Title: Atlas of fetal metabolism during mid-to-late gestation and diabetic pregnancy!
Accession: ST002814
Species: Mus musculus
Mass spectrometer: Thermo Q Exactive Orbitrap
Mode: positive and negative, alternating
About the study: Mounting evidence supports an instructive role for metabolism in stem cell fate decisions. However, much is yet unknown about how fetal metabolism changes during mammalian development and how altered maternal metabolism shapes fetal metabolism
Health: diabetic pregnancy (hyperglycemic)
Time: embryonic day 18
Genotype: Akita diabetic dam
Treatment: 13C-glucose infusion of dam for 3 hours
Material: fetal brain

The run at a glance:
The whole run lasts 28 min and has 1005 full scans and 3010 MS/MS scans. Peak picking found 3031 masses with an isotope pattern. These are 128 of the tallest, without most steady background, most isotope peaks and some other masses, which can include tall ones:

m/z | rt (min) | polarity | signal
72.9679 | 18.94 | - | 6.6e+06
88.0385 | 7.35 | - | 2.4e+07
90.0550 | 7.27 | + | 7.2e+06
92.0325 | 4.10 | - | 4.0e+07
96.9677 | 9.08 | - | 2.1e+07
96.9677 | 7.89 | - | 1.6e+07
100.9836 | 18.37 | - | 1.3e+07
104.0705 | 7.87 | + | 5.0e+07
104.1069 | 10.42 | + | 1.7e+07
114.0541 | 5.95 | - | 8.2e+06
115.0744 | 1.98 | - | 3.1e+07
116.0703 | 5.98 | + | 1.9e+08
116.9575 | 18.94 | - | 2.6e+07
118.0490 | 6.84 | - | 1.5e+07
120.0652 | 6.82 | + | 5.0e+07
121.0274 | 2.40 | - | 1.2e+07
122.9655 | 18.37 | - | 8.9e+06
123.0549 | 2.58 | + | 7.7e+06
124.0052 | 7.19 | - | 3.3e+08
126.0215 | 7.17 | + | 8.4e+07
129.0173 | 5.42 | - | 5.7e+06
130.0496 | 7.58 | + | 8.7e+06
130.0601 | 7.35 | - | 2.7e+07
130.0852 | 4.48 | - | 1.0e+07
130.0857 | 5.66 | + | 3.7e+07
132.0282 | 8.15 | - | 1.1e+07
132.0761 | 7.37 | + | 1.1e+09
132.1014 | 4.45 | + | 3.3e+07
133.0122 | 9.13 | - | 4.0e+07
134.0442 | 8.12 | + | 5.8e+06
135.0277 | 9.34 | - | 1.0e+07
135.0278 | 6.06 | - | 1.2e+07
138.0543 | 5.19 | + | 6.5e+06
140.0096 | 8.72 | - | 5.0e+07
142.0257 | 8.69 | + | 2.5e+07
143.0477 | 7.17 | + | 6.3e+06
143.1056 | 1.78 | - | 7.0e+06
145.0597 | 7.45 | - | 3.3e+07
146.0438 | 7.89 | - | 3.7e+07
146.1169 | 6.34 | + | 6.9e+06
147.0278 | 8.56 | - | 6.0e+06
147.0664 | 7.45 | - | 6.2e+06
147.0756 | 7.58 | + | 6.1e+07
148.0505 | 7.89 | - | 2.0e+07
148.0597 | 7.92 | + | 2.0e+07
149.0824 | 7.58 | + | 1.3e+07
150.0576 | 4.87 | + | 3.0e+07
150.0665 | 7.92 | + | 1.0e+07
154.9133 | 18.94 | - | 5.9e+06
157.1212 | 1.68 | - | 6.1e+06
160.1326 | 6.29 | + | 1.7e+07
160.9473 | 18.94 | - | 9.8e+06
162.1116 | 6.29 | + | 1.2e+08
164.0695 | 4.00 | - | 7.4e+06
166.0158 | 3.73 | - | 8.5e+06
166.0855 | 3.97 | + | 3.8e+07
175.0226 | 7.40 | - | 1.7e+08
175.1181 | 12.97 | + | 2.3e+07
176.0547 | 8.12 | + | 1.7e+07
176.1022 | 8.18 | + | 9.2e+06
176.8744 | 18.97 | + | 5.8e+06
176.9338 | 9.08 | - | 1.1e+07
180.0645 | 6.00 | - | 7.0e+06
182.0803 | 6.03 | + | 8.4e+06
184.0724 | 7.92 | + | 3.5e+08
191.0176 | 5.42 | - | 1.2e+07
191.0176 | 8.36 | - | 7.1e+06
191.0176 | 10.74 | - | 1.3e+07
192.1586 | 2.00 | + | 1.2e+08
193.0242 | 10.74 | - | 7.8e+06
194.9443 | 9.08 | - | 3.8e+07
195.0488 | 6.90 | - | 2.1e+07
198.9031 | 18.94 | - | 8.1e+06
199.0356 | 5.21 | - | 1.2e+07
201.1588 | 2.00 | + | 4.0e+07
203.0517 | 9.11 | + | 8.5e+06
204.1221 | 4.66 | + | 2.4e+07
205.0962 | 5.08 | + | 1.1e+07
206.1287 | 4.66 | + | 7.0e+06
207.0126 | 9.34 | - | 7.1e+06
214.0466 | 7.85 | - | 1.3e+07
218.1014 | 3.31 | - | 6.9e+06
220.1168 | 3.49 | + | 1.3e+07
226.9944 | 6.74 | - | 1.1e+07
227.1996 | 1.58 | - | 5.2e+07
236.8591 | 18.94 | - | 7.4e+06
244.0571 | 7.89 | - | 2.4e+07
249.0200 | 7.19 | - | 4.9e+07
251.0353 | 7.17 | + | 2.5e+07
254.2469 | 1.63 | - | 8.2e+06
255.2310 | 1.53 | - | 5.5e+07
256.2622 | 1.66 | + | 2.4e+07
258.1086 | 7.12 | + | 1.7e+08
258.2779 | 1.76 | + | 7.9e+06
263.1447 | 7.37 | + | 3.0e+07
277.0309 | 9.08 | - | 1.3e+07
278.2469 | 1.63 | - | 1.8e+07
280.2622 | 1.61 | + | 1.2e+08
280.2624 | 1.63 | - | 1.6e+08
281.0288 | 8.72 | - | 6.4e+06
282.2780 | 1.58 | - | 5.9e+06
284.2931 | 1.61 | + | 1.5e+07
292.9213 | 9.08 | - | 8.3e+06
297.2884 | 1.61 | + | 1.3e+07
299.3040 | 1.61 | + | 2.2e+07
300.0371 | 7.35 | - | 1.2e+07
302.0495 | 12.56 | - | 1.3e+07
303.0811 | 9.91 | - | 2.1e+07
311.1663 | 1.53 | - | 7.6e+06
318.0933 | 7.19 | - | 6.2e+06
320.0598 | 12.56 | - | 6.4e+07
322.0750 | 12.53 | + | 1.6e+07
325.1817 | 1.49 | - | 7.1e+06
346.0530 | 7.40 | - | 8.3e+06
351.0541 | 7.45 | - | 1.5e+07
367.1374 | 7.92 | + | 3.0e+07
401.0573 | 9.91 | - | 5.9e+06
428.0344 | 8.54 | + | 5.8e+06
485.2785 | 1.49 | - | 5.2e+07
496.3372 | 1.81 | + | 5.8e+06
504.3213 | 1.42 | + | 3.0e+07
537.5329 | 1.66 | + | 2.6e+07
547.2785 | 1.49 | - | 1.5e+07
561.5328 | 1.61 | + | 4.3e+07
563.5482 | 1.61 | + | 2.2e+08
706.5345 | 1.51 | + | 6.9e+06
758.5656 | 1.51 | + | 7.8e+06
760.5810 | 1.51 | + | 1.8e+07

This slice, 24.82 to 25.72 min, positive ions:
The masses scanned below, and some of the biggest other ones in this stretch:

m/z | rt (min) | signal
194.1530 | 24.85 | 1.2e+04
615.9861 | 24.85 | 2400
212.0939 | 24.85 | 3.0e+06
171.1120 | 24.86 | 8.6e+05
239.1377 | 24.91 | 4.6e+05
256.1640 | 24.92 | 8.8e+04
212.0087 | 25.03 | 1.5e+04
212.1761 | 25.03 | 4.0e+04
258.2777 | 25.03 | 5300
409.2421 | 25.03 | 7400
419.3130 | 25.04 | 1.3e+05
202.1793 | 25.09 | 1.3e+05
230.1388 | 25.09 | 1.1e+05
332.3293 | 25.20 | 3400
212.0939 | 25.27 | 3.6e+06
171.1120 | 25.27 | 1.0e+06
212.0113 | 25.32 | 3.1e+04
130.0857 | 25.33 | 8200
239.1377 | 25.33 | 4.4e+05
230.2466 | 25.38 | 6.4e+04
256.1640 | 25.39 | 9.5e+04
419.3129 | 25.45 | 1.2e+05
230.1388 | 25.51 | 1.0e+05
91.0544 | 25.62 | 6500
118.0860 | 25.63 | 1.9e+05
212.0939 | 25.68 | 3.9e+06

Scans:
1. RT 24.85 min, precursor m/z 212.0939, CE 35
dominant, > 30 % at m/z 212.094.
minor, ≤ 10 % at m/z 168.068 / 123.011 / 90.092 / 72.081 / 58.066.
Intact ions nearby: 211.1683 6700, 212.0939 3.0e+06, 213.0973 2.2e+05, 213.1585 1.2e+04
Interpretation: The ion is C7H18NO4S+. Class: Organic sulfonic acids and derivatives.
Peak formulas, by exact mass: m/z 212.094 C7H18NO4S+ (precursor); m/z 168.068 C5H14NO3S+ (loss of C2H4O); m/z 123.011 C3H7O3S+ (loss of C4H11NO); m/z 90.092 C4H12NO+; m/z 72.081 C4H10N+; m/z 58.066 C3H8N+

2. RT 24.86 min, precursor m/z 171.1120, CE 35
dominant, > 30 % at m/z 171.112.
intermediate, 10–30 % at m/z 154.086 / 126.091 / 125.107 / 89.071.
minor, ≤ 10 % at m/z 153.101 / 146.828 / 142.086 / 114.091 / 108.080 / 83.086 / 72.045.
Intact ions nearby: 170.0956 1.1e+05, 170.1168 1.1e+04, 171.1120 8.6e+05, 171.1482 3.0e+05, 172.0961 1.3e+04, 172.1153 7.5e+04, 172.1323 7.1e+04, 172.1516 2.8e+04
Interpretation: The ion is C8H15N2O2+.
Possible structures for C8H14N2O2 [M+H]+ (probability): 1,5-diazecane-2,6-dione, O=C1CCCCNC(=O)CCN1: 0.10; not listed: 0.90
Peak formulas, by exact mass: m/z 171.112 C8H15N2O2+ (precursor); m/z 154.086 C8H12NO2+ (loss of NH3); m/z 153.101 C8H13N2O+ (loss of H2O); m/z 142.086 C7H12NO2+ (loss of CH3N); m/z 126.091 C7H12NO+ (loss of CH3NO); m/z 125.107 C7H13N2+ (loss of CH2O2); m/z 114.091 C6H12NO+ (loss of C2H3NO); m/z 108.080 C7H10N+ (loss of CH5NO2); m/z 89.071 C3H9N2O+ (loss of C5H6O); m/z 83.086 C6H11+ (loss of C2H4N2O2); m/z 72.045 C3H6NO+ (loss of C5H9NO)

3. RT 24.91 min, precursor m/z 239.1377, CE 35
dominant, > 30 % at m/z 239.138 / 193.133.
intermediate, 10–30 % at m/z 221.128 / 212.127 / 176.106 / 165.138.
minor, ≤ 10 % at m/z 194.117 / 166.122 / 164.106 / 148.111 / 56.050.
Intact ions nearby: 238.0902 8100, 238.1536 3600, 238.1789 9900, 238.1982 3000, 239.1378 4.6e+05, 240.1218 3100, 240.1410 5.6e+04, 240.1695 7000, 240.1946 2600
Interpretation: The ion is C12H19N2O3+. Class: Carboxylic acids and derivatives.
Peak formulas, by exact mass: m/z 239.138 C12H19N2O3+ (precursor); m/z 221.128 C12H17N2O2+ (loss of H2O); m/z 212.127 C11H18NO3+ (loss of HCN); m/z 194.117 C11H16NO2+ (loss of CH3NO); m/z 193.133 C11H17N2O+ (loss of CH2O2); m/z 176.106 C11H14NO+ (loss of CH5NO2); m/z 166.122 C10H16NO+ (loss of C2H3NO2); m/z 165.138 C10H17N2+ (loss of C2H2O3); m/z 164.106 C10H14NO+ (loss of C2H5NO2); m/z 148.111 C10H14N+ (loss of C2H5NO3); m/z 56.050 C3H6N+

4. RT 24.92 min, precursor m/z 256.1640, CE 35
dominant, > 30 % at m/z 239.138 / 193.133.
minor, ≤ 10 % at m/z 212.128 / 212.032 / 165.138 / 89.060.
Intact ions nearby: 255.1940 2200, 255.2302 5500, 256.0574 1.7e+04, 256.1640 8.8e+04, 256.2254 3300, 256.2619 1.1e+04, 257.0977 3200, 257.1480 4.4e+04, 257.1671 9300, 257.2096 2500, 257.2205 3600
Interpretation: Likely formula C12H18N2O3 ([M+NH4]+, ion C12H22N3O3+).
Peak formulas, by exact mass: m/z 239.138 C12H19N2O3+ (loss of NH3); m/z 212.128 C11H18NO3+ (loss of CH4N2); m/z 193.133 C11H17N2O+ (loss of CH5NO2); m/z 165.138 C10H17N2+ (loss of C2H5NO3)

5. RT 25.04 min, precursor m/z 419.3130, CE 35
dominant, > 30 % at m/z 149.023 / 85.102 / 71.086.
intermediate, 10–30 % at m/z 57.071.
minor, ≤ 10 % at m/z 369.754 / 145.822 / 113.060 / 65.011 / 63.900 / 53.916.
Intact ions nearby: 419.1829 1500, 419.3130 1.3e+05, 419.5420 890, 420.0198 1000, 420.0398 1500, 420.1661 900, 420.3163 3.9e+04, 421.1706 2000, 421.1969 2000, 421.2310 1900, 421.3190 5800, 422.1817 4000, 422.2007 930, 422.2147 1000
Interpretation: The ion is C26H43O4+. Class: Benzene and substituted derivatives.
Peak formulas, by exact mass: m/z 149.023 C8H5O3+; m/z 113.060 C6H9O2+; m/z 85.102 C6H13+; m/z 71.086 C5H11+; m/z 57.071 C4H9+

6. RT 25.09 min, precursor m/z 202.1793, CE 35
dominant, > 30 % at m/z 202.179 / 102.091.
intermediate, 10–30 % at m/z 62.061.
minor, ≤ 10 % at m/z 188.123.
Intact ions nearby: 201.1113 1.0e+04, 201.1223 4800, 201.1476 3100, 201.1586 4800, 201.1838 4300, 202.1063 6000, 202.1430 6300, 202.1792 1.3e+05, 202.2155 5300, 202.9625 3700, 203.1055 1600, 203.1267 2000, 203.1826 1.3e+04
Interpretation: The ion is C11H24NO2+.
Possible structures for C11H23NO2 [M+H]+ (probability): 4-Hydroxy-1-(2-hydroxyethyl)-2,2,6,6-tetramethylpiperidine, CC1(C)CC(O)CC(C)(C)N1CCO: 0.44; not listed: 0.56
Peak formulas, by exact mass: m/z 202.179 C11H24NO2+ (precursor); m/z 102.091 C5H12NO+; m/z 62.061 C2H8NO+

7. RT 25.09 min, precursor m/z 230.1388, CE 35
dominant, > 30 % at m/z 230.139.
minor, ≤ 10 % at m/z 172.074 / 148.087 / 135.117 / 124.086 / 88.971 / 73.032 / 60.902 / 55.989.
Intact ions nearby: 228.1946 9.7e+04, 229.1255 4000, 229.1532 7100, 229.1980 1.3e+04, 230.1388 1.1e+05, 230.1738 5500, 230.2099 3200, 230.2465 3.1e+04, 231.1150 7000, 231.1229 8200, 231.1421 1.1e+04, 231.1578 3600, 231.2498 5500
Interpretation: The ion is C12H16N5+.
Peak formulas, by exact mass: m/z 230.139 C12H16N5+ (precursor); m/z 172.074 C9H8N4+•; m/z 148.087 C8H10N3+ (loss of C4H6N2); m/z 124.086 C6H10N3+

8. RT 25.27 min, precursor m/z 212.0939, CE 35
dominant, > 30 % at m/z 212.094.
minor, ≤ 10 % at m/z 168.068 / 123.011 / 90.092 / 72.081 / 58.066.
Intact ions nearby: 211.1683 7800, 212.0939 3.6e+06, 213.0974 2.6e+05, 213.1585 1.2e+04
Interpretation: The ion is C7H18NO4S+. Class: Organic sulfonic acids and derivatives.
Peak formulas, by exact mass: m/z 212.094 C7H18NO4S+ (precursor); m/z 168.068 C5H14NO3S+ (loss of C2H4O); m/z 123.011 C3H7O3S+ (loss of C4H11NO); m/z 90.092 C4H12NO+; m/z 72.081 C4H10N+; m/z 58.066 C3H8N+

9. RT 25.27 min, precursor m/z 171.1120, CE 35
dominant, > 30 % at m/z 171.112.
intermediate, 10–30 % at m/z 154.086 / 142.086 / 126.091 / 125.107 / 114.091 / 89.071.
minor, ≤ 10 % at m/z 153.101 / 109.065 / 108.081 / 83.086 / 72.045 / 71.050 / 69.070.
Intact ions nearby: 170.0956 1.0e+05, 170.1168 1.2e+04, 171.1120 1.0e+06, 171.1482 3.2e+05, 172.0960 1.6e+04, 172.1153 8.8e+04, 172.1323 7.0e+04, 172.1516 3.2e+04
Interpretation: The ion is C8H15N2O2+.
Possible structures for C8H14N2O2 [M+H]+ (probability): 1,5-diazecane-2,6-dione, O=C1CCCCNC(=O)CCN1: 0.10; not listed: 0.90
Peak formulas, by exact mass: m/z 171.112 C8H15N2O2+ (precursor); m/z 154.086 C8H12NO2+ (loss of NH3); m/z 153.101 C8H13N2O+ (loss of H2O); m/z 142.086 C7H12NO2+ (loss of CH3N); m/z 126.091 C7H12NO+ (loss of CH3NO); m/z 125.107 C7H13N2+ (loss of CH2O2); m/z 114.091 C6H12NO+ (loss of C2H3NO); m/z 108.081 C7H10N+ (loss of CH5NO2); m/z 89.071 C3H9N2O+ (loss of C5H6O); m/z 83.086 C6H11+ (loss of C2H4N2O2); m/z 72.045 C3H6NO+ (loss of C5H9NO)

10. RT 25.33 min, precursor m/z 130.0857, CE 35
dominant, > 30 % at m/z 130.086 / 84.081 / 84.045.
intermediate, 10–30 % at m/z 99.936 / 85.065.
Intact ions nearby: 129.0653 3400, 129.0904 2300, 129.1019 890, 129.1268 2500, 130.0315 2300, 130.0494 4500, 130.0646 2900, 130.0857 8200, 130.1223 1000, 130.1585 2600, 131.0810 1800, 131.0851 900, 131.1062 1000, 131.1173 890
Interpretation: The ion is C6H12NO2+.
Peak formulas, by exact mass: m/z 130.086 C6H12NO2+ (precursor); m/z 85.065 C5H9O+ (loss of CH3NO); m/z 84.081 C5H10N+ (loss of CH2O2); m/z 84.045 C4H6NO+ (loss of C2H6O)

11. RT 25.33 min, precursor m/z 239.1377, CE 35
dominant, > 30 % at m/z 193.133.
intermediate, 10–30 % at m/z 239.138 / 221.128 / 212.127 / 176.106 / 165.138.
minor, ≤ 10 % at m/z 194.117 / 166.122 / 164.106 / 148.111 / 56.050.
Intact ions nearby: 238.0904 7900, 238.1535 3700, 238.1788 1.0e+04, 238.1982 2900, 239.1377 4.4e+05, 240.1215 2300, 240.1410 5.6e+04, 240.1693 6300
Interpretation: The ion is C12H19N2O3+. Class: Carboxylic acids and derivatives.
Peak formulas, by exact mass: m/z 239.138 C12H19N2O3+ (precursor); m/z 221.128 C12H17N2O2+ (loss of H2O); m/z 212.127 C11H18NO3+ (loss of HCN); m/z 194.117 C11H16NO2+ (loss of CH3NO); m/z 193.133 C11H17N2O+ (loss of CH2O2); m/z 176.106 C11H14NO+ (loss of CH5NO2); m/z 166.122 C10H16NO+ (loss of C2H3NO2); m/z 165.138 C10H17N2+ (loss of C2H2O3); m/z 164.106 C10H14NO+ (loss of C2H5NO2); m/z 148.111 C10H14N+ (loss of C2H5NO3)

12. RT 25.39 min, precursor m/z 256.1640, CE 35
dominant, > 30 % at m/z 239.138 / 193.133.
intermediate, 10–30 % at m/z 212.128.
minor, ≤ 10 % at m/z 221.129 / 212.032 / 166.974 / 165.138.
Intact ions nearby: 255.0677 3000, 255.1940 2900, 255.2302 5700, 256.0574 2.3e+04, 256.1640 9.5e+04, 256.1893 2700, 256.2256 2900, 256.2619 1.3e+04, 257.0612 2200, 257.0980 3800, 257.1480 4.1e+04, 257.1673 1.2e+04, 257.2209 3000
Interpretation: Likely formula C12H18N2O3 ([M+NH4]+, ion C12H22N3O3+).
Peak formulas, by exact mass: m/z 239.138 C12H19N2O3+ (loss of NH3); m/z 212.128 C11H18NO3+ (loss of CH4N2); m/z 193.133 C11H17N2O+ (loss of CH5NO2)

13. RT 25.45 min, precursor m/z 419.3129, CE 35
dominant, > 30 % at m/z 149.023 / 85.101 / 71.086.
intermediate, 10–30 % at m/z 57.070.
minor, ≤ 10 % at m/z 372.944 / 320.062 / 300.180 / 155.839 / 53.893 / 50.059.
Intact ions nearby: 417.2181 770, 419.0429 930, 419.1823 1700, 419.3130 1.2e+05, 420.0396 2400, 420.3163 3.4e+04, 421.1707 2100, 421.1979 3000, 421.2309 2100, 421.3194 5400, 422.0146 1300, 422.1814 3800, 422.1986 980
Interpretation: Formula C26H42O4 ([M+H]+), rings plus double bonds: 6. No structure assigned.
Peak formulas, by exact mass: m/z 149.023 C8H5O3+; m/z 85.101 C6H13+; m/z 71.086 C5H11+; m/z 57.070 C4H9+

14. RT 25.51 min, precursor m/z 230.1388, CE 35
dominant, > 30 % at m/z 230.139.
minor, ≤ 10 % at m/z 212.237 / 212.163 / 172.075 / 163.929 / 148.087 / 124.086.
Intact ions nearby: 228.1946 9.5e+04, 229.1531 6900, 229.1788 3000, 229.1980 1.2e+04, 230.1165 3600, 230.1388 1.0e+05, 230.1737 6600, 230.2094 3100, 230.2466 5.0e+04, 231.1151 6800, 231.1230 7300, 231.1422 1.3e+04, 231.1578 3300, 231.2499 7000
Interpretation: The ion is C12H16N5+.
Peak formulas, by exact mass: m/z 230.139 C12H16N5+ (precursor); m/z 172.075 C9H8N4+•; m/z 148.087 C8H10N3+ (loss of C4H6N2); m/z 124.086 C6H10N3+

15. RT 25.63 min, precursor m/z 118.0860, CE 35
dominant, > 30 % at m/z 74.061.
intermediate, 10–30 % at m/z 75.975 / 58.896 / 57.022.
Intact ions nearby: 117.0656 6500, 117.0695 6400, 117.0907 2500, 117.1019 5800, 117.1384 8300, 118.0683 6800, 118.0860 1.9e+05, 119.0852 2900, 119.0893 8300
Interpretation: The ion is C5H12NO2+.
Peak formulas, by exact mass: m/z 74.061 C3H8NO+ (loss of C2H4O)

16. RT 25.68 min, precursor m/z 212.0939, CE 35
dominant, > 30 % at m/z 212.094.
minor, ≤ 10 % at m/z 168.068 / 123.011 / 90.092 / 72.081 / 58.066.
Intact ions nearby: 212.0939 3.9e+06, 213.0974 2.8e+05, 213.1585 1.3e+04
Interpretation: The ion is C7H18NO4S+. Class: Organic sulfonic acids and derivatives.
Peak formulas, by exact mass: m/z 212.094 C7H18NO4S+ (precursor); m/z 168.068 C5H14NO3S+ (loss of C2H4O); m/z 123.011 C3H7O3S+ (loss of C4H11NO); m/z 90.092 C4H12NO+; m/z 72.081 C4H10N+; m/z 58.066 C3H8N+

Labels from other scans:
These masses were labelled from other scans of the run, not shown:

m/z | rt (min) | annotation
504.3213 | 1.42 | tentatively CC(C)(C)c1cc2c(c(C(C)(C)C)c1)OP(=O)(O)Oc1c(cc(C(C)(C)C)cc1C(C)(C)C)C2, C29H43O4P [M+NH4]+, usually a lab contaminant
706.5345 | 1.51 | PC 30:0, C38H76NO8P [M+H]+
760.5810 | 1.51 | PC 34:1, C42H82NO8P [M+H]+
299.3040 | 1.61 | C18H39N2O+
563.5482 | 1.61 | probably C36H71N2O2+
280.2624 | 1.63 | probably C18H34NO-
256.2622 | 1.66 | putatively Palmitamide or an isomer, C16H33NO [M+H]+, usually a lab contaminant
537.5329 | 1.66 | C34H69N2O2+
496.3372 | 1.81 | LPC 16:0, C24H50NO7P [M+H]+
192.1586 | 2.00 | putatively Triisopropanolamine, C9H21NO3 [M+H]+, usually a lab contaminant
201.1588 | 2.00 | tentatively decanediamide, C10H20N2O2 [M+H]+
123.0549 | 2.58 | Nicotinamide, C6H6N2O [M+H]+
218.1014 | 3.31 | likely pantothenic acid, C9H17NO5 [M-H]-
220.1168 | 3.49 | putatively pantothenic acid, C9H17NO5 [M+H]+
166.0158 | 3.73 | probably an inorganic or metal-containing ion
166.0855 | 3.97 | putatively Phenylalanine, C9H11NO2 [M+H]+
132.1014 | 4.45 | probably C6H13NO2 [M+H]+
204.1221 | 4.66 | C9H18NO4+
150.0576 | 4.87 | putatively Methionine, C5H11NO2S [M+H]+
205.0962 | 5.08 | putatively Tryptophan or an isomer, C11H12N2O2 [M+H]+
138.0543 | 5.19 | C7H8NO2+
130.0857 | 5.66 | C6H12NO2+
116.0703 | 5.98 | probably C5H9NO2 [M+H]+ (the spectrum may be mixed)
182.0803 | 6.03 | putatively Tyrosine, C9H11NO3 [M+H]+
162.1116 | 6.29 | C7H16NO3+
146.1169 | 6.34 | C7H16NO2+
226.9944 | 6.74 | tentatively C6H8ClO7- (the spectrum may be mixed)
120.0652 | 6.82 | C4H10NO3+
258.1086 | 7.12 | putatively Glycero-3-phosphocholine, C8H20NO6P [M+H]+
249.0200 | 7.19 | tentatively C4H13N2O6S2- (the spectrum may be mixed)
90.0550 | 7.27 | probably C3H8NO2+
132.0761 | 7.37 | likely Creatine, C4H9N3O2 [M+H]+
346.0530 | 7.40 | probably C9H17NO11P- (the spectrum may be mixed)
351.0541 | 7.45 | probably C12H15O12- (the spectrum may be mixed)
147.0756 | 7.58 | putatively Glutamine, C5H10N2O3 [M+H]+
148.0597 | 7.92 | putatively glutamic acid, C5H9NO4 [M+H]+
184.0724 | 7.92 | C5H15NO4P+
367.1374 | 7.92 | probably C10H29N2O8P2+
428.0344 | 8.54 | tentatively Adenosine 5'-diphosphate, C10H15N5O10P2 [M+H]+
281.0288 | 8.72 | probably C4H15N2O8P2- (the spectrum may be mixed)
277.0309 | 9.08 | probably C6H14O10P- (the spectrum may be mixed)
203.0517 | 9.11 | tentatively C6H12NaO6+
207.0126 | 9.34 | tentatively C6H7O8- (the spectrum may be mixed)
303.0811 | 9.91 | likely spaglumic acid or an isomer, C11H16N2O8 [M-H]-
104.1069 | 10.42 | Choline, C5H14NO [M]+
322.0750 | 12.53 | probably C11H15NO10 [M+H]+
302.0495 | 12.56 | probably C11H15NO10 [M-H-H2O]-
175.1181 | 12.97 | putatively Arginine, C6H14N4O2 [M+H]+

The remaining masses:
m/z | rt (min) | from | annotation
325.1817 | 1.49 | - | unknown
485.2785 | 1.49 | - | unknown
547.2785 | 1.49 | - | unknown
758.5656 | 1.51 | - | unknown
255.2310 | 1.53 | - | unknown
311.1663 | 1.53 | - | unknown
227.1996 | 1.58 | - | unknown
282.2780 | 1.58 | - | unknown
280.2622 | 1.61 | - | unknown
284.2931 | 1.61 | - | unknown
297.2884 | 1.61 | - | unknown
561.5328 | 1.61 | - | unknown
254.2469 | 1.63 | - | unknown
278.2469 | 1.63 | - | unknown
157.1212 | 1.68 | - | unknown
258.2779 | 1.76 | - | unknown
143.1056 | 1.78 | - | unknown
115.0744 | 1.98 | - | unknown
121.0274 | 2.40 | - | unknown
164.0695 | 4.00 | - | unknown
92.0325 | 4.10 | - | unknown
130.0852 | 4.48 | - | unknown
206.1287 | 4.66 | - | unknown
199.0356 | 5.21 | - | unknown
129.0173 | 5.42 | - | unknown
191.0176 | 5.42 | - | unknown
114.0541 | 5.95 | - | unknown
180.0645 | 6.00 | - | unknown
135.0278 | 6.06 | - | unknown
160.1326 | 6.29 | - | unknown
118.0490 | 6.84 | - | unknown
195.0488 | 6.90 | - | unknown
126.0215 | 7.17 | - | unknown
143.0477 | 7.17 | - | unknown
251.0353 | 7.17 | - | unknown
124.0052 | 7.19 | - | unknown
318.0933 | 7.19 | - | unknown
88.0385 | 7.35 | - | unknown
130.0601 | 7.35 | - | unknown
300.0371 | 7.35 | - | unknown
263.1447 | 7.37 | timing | probably [2M+H]+ of the molecule that gives 132.0761 (likely Creatine)
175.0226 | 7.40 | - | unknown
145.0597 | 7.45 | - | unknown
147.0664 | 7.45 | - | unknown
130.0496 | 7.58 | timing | probably [M+H-NH3]+ of the molecule that gives 147.0756 (putatively Glutamine)
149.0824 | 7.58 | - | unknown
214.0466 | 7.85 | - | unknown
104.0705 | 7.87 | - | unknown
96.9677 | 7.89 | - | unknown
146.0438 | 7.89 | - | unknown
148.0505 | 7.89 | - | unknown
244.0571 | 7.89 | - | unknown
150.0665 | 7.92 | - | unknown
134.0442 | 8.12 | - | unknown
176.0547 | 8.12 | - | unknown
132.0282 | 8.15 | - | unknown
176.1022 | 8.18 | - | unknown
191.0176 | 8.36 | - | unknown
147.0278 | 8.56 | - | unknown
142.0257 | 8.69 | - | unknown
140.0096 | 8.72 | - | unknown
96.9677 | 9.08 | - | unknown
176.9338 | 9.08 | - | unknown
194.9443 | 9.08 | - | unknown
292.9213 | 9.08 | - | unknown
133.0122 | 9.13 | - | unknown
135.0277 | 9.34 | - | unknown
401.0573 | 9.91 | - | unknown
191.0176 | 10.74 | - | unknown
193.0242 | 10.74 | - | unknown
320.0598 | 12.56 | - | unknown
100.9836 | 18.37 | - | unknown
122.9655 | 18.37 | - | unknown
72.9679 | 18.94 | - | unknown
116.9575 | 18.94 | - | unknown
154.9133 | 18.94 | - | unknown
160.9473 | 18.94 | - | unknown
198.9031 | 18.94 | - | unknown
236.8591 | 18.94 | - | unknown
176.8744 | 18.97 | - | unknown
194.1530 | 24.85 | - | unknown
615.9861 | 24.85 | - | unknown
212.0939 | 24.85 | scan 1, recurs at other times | C7H18NO4S+ (perhaps background, or a peak's tail)
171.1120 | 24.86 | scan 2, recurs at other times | C8H15N2O2+ (perhaps background, or a peak's tail)
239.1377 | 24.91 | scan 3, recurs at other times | C12H19N2O3+ (perhaps background, or a peak's tail)
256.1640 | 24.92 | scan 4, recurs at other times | probably C12H18N2O3 [M+NH4]+ (perhaps background, or a peak's tail)
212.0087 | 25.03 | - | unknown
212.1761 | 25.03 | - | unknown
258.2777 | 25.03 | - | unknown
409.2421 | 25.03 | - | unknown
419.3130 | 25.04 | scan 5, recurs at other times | C26H43O4+ (perhaps background, or a peak's tail)
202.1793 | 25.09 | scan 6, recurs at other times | C11H24NO2+ (perhaps background, or a peak's tail)
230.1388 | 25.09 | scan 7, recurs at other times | C12H16N5+ (perhaps background, or a peak's tail)
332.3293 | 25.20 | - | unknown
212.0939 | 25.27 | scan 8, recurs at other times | C7H18NO4S+ (perhaps background, or a peak's tail)
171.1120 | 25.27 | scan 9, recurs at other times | C8H15N2O2+ (perhaps background, or a peak's tail)
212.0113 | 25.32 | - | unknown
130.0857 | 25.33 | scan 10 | C6H12NO2+
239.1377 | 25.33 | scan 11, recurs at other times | C12H19N2O3+ (perhaps background, or a peak's tail)
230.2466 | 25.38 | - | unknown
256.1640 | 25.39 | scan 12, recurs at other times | probably C12H18N2O3 [M+NH4]+ (perhaps background, or a peak's tail)
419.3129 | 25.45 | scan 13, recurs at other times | probably C26H42O4 [M+H]+ (perhaps background, or a peak's tail)
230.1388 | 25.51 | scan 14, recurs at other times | C12H16N5+ (perhaps background, or a peak's tail)
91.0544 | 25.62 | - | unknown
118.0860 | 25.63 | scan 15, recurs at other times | C5H12NO2+ (perhaps background, or a peak's tail)
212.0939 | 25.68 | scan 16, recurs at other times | C7H18NO4S+ (perhaps background, or a peak's tail)

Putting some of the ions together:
- At 7.37 min, 2 masses probably come from one molecule, likely Creatine (C4H9N3O2): 132.0761 [M+H]+ and 263.1447 [2M+H]+.
- At 7.58 min, 2 masses probably come from one molecule, putatively Glutamine (C5H10N2O3): 147.0756 [M+H]+ and 130.0496 [M+H-NH3]+.